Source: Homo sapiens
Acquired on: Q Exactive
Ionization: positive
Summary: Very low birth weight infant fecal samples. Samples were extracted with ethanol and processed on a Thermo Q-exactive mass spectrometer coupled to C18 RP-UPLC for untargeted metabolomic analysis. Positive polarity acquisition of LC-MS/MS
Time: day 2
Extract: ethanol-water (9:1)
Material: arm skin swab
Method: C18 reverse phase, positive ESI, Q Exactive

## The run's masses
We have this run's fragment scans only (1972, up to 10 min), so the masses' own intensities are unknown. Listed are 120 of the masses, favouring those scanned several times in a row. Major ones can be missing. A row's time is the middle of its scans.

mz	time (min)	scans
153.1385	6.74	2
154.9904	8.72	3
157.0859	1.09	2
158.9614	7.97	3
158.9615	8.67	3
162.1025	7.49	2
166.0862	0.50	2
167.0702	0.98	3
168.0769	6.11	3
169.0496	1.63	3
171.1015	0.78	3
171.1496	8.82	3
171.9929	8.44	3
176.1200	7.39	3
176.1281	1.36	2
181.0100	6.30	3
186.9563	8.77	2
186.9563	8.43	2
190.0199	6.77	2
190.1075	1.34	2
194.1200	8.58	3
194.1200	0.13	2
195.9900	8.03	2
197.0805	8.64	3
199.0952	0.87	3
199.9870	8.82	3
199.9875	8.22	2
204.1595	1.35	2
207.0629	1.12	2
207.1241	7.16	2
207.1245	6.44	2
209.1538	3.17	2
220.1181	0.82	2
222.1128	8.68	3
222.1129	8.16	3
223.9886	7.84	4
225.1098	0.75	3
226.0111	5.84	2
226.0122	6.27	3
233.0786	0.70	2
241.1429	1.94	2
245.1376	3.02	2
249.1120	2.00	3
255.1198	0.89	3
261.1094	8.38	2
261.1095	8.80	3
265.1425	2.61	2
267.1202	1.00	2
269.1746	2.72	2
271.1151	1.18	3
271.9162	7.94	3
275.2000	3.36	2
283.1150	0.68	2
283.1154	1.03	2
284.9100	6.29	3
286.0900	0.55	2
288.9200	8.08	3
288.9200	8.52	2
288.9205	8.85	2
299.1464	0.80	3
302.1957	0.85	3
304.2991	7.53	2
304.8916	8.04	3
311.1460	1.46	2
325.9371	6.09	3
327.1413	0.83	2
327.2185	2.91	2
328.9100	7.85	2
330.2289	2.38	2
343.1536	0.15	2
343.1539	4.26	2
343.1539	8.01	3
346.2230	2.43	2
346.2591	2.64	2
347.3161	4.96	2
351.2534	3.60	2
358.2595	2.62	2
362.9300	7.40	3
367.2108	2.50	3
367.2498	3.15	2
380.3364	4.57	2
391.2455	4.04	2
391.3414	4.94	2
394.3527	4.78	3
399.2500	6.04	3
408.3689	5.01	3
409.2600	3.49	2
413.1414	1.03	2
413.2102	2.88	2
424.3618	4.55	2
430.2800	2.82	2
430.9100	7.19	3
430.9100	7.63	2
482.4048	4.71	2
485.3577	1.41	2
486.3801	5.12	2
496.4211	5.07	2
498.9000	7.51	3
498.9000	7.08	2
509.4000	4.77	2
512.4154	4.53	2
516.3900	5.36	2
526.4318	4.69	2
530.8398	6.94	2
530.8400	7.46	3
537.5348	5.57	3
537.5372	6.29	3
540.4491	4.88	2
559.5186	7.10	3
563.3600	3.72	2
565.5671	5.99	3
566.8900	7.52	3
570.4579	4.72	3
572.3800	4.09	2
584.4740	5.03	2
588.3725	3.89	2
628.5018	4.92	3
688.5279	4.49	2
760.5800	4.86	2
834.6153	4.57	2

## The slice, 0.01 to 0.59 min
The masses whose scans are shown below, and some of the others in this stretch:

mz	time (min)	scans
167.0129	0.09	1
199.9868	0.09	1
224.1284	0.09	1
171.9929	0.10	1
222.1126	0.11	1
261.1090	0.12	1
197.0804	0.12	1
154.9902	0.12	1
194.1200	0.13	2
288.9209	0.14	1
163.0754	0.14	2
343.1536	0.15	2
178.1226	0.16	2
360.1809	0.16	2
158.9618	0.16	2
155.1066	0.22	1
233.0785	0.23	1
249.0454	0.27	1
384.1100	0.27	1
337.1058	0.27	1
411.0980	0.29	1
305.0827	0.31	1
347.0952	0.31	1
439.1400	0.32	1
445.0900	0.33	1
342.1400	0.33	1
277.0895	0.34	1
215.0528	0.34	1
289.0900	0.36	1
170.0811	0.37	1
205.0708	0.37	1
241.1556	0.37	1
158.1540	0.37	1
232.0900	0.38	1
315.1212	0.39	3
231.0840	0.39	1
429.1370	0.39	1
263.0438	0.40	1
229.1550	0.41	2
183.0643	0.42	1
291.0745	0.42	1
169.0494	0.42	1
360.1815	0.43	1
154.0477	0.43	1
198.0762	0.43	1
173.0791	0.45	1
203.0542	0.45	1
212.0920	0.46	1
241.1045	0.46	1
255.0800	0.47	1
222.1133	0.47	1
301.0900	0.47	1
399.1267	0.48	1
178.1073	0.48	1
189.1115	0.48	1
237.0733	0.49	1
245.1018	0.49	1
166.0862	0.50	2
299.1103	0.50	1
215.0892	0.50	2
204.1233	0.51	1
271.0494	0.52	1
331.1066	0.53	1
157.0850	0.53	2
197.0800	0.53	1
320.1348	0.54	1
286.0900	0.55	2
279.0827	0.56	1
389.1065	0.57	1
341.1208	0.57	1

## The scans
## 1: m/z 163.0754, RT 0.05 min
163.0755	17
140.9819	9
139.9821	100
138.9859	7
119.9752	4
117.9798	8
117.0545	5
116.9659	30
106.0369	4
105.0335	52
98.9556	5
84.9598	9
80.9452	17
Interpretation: The ion is C10H11O2+. Possibly formed in the source. Much of the strong signal is not assigned to this ion.

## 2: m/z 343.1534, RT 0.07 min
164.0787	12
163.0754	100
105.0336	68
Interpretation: Tentatively Di(propylene glycol) dibenzoate, CC(COCC(C)OC(=O)c1ccccc1)OC(=O)c1ccccc1 (C20H22O5, [M+H]+). Confidence 0.61.
Assigned peaks:
- 163.0754 = C10H11O2+
- 105.0336 = C7H5O+
Ranked candidates for C20H22O5 [M+H]+:
- Di(propylene glycol) dibenzoate, CC(COCC(C)OC(=O)c1ccccc1)OC(=O)c1ccccc1, p=0.61
- 2-(2-benzoyloxypropoxy)propyl benzoate, CC(COC(=O)c1ccccc1)OCC(C)OC(=O)c1ccccc1, p=0.11
- 3-(3-benzoyloxypropoxy)propyl benzoate, O=C(OCCCOCCCOC(=O)c1ccccc1)c1ccccc1, p=0.10
- 2-(1-benzoyloxypropan-2-yloxy)propyl benzoate, CC(COC(=O)c1ccccc1)OC(C)COC(=O)c1ccccc1, p=0.09
- other, p=0.09

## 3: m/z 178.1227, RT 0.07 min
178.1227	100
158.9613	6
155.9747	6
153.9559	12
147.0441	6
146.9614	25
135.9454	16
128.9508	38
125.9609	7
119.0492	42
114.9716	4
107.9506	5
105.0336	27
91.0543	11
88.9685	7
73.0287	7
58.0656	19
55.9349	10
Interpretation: Ion C11H16NO+, likely [M]+ of C11H16NO; structure open.

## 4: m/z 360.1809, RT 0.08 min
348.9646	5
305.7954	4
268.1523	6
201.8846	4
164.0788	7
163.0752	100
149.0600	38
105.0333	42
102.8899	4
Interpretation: Tentatively Di(propylene glycol) dibenzoate, CC(COCC(C)OC(=O)c1ccccc1)OC(=O)c1ccccc1 (C20H22O5, [M+NH4]+). Confidence 0.60. Likely class: Benzene and substituted derivatives.
Assigned peaks:
- 163.0752 = C10H11O2+
- 149.0600 = C9H9O2+
- 105.0333 = C7H5O+
Ranked candidates for C20H22O5 [M+NH4]+:
- Di(propylene glycol) dibenzoate, CC(COCC(C)OC(=O)c1ccccc1)OC(=O)c1ccccc1, p=0.60
- 2-(2-benzoyloxypropoxy)propyl benzoate, CC(COC(=O)c1ccccc1)OCC(C)OC(=O)c1ccccc1, p=0.14
- 2-(1-benzoyloxypropan-2-yloxy)propyl benzoate, CC(COC(=O)c1ccccc1)OC(C)COC(=O)c1ccccc1, p=0.06
- 3-(3-benzoyloxypropoxy)propyl benzoate, O=C(OCCCOCCCOC(=O)c1ccccc1)c1ccccc1, p=0.04
- other, p=0.16

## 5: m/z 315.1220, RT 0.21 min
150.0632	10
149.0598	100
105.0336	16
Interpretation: Likely Diethylene glycol dibenzoate, O=C(OCCOCCOC(=O)c1ccccc1)c1ccccc1 (C18H18O5, [M+H]+). Confidence 0.84.
Assigned peaks:
- 149.0598 = C9H9O2+
- 105.0336 = C7H5O+ benzoyl
Ranked candidates for C18H18O5 [M+H]+:
- Diethylene glycol dibenzoate, O=C(OCCOCCOC(=O)c1ccccc1)c1ccccc1, p=0.84
- other, p=0.16

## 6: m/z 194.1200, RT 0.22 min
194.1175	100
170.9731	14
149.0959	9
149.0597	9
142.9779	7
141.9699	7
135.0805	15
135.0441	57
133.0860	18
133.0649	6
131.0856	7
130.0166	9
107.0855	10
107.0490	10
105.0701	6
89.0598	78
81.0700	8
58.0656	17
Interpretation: Ion C11H16NO2+, likely [M+H]+ of C11H15NO2; structure open. Confidence 0.85.
Assigned peaks:
- 194.1175 = C11H16NO2+ precursor
- 149.0959 = C10H13O+
- 149.0597 = C9H9O2+
- 135.0805 = C9H11O+
- 135.0441 = C8H7O2+
- 133.0649 = C9H9O+
- 131.0856 = C10H11+
- 107.0855 = C8H11+
- 107.0490 = C7H7O+
- 105.0701 = C8H9+
- 81.0700 = C6H9+
- 58.0656 = C3H8N+

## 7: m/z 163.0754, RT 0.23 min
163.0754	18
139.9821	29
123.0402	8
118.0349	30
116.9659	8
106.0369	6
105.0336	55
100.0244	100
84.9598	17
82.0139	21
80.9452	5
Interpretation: Best ion formula, uncertain: C10H11O2+. Possibly formed in the source. Much of the strong signal is not assigned to this ion.

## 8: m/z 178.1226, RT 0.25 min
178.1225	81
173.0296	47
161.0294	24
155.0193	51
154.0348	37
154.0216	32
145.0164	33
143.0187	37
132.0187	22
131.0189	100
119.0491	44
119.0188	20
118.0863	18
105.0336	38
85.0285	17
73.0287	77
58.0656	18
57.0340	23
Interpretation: Best ion formula, uncertain: C11H16NO+. Much of the strong signal is not assigned to this ion.

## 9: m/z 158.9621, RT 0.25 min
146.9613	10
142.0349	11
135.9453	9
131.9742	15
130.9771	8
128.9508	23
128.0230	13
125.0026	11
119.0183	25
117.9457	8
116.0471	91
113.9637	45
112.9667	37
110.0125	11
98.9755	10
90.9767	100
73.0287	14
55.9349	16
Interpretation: Likely salt cluster ion. A better scan would help confirm this. Confidence 0.78.

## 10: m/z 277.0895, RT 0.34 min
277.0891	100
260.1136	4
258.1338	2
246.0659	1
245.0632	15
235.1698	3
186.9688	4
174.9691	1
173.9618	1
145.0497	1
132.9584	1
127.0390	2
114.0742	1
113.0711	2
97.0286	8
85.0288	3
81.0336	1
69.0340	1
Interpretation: Ion C9H18NaO8+, likely [M+Na]+ of C9H18O8; structure open. Confidence 0.92.
Assigned peaks:
- 277.0891 = C9H18NaO8+ precursor
- 245.0632 = C8H14NaO7+
- 145.0497 = C6H9O4+
- 127.0390 = C6H7O3+
- 97.0286 = C5H5O2+
- 85.0288 = C4H5O2+
- 81.0336 = C5H5O+
- 69.0340 = C4H5O+
Ranked candidates for C9H18O8 [M+Na]+:
- 2-methoxy-6-(1,2,3-trihydroxypropyl)oxane-3,4,5-triol, COC1OC(C(O)C(O)CO)C(O)C(O)C1O, p=0.10
- COC1(CO)OC(C(O)CO)C(O)C(O)C1O (in silico), p=0.05
- other, p=0.85

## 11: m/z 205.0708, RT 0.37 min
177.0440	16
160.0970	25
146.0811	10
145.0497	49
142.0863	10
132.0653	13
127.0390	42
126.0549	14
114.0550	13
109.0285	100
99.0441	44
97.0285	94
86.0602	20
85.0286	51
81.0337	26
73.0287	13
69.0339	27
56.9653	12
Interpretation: The ion is C8H13O6+. Confidence 1.00.
Assigned peaks:
- 145.0497 = C6H9O4+
- 127.0390 = C6H7O3+
- 109.0285 = C6H5O2+
- 99.0441 = C5H7O2+
- 97.0285 = C5H5O2+
- 85.0286 = C4H5O2+
- 81.0337 = C5H5O+
- 73.0287 = C3H5O2+
- 69.0339 = C4H5O+

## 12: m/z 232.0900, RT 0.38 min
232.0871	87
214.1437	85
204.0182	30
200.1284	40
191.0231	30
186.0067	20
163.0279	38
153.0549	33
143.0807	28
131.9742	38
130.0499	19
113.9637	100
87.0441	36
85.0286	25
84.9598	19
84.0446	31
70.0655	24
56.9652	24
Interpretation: No confident match or formula.

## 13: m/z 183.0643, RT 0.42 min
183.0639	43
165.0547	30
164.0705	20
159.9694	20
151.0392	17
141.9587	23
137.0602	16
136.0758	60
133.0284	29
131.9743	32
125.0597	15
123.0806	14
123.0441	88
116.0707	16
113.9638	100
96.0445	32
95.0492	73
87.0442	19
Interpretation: The ion is C9H11O4+.

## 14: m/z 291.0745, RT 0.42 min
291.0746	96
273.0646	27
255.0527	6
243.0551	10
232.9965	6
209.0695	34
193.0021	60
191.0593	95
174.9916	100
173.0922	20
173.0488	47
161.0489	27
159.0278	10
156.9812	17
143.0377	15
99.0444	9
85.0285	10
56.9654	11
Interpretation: Candidate ion formulas, none certain: C9H15N4O5S+ 0.15. Precursor loses H2O to 273.0646. By mass alone: 85.0285 C4H5O2+.

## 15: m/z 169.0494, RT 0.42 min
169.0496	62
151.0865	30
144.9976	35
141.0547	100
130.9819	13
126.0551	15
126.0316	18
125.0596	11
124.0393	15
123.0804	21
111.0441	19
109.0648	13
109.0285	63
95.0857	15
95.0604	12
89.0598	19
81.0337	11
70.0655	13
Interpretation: Precursor loses CO to 141.0547, CO2 to 125.0596, C2H4O2 to 109.0285. By mass alone: 95.0604 C5H7N2+, 89.0598 C4H9O2+.

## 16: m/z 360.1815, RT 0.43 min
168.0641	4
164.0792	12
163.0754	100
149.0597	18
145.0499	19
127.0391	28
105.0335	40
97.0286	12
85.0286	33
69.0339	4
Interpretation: Tentatively Di(propylene glycol) dibenzoate, CC(COCC(C)OC(=O)c1ccccc1)OC(=O)c1ccccc1 or a related isomer (C20H22O5, [M+NH4]+). A better scan would help confirm this. Confidence 0.61.
Assigned peaks:
- 163.0754 = C10H11O2+
- 149.0597 = C9H9O2+
- 145.0499 = C6H9O4+
- 127.0391 = C6H7O3+
- 105.0335 = C7H5O+
- 97.0286 = C5H5O2+
- 85.0286 = C4H5O2+
- 69.0339 = C4H5O+
Ranked candidates for C20H22O5 [M+NH4]+:
- Di(propylene glycol) dibenzoate, CC(COCC(C)OC(=O)c1ccccc1)OC(=O)c1ccccc1, p=0.29
- 2-(2-benzoyloxypropoxy)propyl benzoate, CC(COC(=O)c1ccccc1)OCC(C)OC(=O)c1ccccc1, p=0.15
- 2-(1-benzoyloxypropan-2-yloxy)propyl benzoate, CC(COC(=O)c1ccccc1)OC(C)COC(=O)c1ccccc1, p=0.08
- 3-(3-benzoyloxypropoxy)propyl benzoate, O=C(OCCCOCCCOC(=O)c1ccccc1)c1ccccc1, p=0.04
- other, p=0.44

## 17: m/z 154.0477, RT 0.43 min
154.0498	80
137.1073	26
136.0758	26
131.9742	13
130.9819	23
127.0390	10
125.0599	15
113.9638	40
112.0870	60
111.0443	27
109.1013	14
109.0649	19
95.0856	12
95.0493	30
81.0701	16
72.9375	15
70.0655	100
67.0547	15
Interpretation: Ion C7H8NO3+, likely [M+H]+ of C7H7NO3; structure open.

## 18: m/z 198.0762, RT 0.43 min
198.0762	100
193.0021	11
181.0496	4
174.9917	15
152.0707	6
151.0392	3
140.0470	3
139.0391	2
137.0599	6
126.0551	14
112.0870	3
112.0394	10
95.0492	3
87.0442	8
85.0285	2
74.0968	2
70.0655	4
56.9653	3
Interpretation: Likely calcium adduct ion: CaC3H16N3O4+. Confidence 0.56.

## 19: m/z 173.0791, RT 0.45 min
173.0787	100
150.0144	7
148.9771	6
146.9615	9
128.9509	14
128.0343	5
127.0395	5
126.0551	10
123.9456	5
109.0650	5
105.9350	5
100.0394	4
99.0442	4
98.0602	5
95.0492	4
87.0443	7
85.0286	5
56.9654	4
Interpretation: Best ion formula, uncertain: C6H14NaO4+. A better scan would help confirm this.

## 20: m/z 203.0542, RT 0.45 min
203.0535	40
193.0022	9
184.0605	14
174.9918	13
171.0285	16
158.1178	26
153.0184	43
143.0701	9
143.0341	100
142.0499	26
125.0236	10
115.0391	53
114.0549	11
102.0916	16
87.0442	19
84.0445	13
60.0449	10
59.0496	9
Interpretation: The ion is C8H11O6+. A better scan would help confirm this. Confidence 0.91.
Assigned peaks:
- 203.0535 = C8H11O6+ precursor
- 171.0285 = C7H7O5+
- 153.0184 = C7H5O4+
- 143.0341 = C6H7O4+
- 125.0236 = C6H5O3+
- 115.0391 = C5H7O3+
- 87.0442 = C4H7O2+
- 59.0496 = C3H7O+
Ranked candidates for C8H10O6 [M+H]+:
- CC(=O)OC1C2OCC(O)C1OC2=O, p=0.11
- 2-(3,4-dihydroxy-5-oxo-2H-furan-2-yl)ethyl acetate, CC(=O)OCCC1OC(=O)C(O)=C1O, p=0.03
- other, p=0.86

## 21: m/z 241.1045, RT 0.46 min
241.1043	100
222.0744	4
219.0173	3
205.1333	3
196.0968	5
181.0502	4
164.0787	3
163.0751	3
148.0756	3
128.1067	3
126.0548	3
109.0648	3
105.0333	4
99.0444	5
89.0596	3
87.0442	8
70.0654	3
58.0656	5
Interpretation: By mass alone: 89.0596 C4H9O2+, 87.0442 C4H7O2+, 70.0654 C4H8N+, 58.0656 C3H8N+.

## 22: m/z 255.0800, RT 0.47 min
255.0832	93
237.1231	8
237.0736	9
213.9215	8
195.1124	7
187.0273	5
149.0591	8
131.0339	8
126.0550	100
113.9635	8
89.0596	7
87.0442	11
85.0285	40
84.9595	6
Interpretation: Candidate ion formulas, none certain: C11H15N2O3S+ 0.32. By mass alone: 89.0596 C4H9O2+, 87.0442 C4H7O2+, 85.0285 C4H5O2+.

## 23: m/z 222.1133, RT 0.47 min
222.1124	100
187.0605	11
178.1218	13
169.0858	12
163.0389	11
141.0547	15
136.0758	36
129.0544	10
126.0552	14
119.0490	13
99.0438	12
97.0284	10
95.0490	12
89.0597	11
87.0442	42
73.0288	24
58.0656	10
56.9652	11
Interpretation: Ion C12H16NO3+, likely [M+H]+ of C12H15NO3; structure open. A better scan would help confirm this. Confidence 0.80.
Assigned peaks:
- 222.1124 = C12H16NO3+ precursor
- 178.1218 = C11H16NO+
- 169.0858 = C9H13O3+
- 163.0389 = C9H7O3+
- 141.0547 = C7H9O3+
- 136.0758 = C8H10NO+
- 129.0544 = C6H9O3+
- 126.0552 = C6H8NO2+
- 119.0490 = C8H7O+
- 99.0438 = C5H7O2+
- 97.0284 = C5H5O2+
- 95.0490 = C6H7O+
- 87.0442 = C4H7O2+
- 73.0288 = C3H5O2+
- 58.0656 = C3H8N+

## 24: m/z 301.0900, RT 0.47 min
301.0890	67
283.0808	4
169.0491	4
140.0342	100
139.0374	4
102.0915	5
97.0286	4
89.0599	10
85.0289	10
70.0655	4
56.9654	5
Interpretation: The ion is C11H18NaO8+. A better scan would help confirm this.

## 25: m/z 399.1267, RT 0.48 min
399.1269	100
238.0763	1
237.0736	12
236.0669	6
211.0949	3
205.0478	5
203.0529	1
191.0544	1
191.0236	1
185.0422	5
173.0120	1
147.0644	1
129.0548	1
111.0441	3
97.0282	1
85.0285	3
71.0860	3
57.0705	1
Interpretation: Ion C16H24NaO10+, likely [M+Na]+ of C16H24O10; structure open. Confidence 0.78.
Assigned peaks:
- 399.1269 = C16H24NaO10+ precursor
- 237.0736 = C10H14NaO5+
- 236.0669 = C10H13NaO5+•
- 211.0949 = C9H16NaO4+
- 205.0478 = C9H10NaO4+
- 203.0529 = C6H12NaO6+
- 191.0544 = C7H11O6+
- 185.0422 = C6H10NaO5+
- 147.0644 = C6H11O4+
- 129.0548 = C6H9O3+
- 111.0441 = C6H7O2+
- 97.0282 = C5H5O2+
- 85.0285 = C4H5O2+
- 71.0860 = C5H11+
- 57.0705 = C4H9+

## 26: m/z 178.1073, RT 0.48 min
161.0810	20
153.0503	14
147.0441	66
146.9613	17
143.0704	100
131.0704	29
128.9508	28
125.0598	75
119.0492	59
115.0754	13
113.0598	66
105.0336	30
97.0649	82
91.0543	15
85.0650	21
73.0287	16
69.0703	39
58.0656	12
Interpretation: Ion C7H16NO4+, likely [M+NH4]+ of C7H12O4; structure open. Confidence 0.98.
Assigned peaks:
- 161.0810 = C7H13O4+
- 143.0704 = C7H11O3+
- 131.0704 = C6H11O3+
- 125.0598 = C7H9O2+
- 115.0754 = C6H11O2+
- 113.0598 = C6H9O2+
- 97.0649 = C6H9O+
- 85.0650 = C5H9O+
- 73.0287 = C3H5O2+
- 69.0703 = C5H9+

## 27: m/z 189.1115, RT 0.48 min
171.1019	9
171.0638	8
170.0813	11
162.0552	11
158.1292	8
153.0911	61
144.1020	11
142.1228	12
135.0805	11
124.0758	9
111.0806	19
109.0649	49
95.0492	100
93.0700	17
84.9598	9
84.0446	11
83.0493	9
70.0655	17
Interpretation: Precursor loses 2 H2O to 153.0911, 3 H2O to 135.0805. By mass alone: 70.0655 C4H8N+.

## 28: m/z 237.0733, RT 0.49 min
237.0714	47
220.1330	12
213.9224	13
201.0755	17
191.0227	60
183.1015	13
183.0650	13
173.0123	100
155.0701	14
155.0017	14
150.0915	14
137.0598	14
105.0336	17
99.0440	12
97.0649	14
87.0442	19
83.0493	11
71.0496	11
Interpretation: Best ion formula, uncertain: C10H14NaO5+. This ion alone may not settle the call.

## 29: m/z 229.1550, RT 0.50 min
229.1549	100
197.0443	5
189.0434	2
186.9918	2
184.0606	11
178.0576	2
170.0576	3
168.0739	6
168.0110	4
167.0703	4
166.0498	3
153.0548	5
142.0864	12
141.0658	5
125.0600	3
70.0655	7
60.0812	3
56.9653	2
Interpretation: Best ion formula, uncertain: C11H21N2O3+. A better scan would help confirm this.

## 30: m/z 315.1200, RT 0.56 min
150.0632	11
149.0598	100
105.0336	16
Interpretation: Tentatively Diethylene glycol dibenzoate, O=C(OCCOCCOC(=O)c1ccccc1)c1ccccc1 (C18H18O5, [M+H]+). A better scan would help confirm this. Confidence 0.60.
Assigned peaks:
- 149.0598 = C9H9O2+
- 105.0336 = C7H5O+
Ranked candidates for C18H18O5 [M+H]+:
- Diethylene glycol dibenzoate, O=C(OCCOCCOC(=O)c1ccccc1)c1ccccc1, p=0.60
- other, p=0.40

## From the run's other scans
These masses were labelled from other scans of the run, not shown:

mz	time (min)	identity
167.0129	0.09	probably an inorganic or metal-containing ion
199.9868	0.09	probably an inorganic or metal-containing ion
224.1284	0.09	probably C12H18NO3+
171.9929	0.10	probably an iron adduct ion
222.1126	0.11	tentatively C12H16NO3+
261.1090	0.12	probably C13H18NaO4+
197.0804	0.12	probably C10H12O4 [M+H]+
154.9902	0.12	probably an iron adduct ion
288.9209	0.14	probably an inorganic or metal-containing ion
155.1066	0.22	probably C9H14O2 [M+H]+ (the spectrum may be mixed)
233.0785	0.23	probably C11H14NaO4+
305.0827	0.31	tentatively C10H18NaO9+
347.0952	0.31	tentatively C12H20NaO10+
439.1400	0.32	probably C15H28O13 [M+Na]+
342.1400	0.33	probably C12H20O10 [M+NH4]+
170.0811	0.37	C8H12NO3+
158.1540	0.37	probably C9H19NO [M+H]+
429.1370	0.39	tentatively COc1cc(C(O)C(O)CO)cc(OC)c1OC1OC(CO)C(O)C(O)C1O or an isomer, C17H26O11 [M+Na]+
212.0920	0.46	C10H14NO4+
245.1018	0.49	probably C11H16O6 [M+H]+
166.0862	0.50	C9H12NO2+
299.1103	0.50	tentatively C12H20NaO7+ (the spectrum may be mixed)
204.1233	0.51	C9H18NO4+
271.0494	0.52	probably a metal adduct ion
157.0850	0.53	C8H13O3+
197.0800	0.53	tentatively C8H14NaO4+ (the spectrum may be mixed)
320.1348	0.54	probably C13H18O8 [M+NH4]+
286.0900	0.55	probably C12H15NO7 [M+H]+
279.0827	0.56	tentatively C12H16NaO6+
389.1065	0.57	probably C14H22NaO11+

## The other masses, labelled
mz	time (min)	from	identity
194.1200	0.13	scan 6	probably C11H15NO2 [M+H]+
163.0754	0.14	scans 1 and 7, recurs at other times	probably C10H11O2+ (the spectrum may be mixed) (perhaps background, or a peak's tail)
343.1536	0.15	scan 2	tentatively Di(propylene glycol) dibenzoate, C20H22O5 [M+H]+, usually a lab contaminant
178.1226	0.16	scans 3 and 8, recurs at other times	probably C11H16NO [M]+ (perhaps background, or a peak's tail)
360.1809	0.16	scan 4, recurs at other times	tentatively Di(propylene glycol) dibenzoate, C20H22O5 [M+NH4]+, usually a lab contaminant (perhaps background, or a peak's tail)
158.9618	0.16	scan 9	probably a salt cluster ion
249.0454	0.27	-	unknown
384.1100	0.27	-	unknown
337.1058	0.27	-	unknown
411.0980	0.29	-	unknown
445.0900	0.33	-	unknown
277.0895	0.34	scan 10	probably C9H18O8 [M+Na]+
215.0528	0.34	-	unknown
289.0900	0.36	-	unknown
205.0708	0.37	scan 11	C8H13O6+
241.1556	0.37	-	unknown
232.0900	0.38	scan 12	unknown
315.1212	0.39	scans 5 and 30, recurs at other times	likely Diethylene glycol dibenzoate, C18H18O5 [M+H]+, usually a lab contaminant (perhaps background, or a peak's tail)
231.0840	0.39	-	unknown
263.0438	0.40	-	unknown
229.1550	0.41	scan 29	tentatively C11H21N2O3+
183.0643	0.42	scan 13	probably C9H11O4+
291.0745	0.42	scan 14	unknown
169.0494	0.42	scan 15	unknown
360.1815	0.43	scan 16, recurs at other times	tentatively Di(propylene glycol) dibenzoate or an isomer, C20H22O5 [M+NH4]+, usually a lab contaminant (perhaps background, or a peak's tail)
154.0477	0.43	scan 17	probably C7H7NO3 [M+H]+
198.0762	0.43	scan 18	probably a calcium adduct ion
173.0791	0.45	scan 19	tentatively C6H14NaO4+
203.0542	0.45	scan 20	probably C8H11O6+
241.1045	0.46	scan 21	unknown
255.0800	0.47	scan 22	unknown
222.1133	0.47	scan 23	probably C12H15NO3 [M+H]+
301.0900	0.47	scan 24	probably C11H18NaO8+
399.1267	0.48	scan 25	probably C16H24O10 [M+Na]+
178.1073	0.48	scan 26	probably C7H12O4 [M+NH4]+
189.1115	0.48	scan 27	unknown
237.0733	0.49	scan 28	tentatively C10H14NaO5+
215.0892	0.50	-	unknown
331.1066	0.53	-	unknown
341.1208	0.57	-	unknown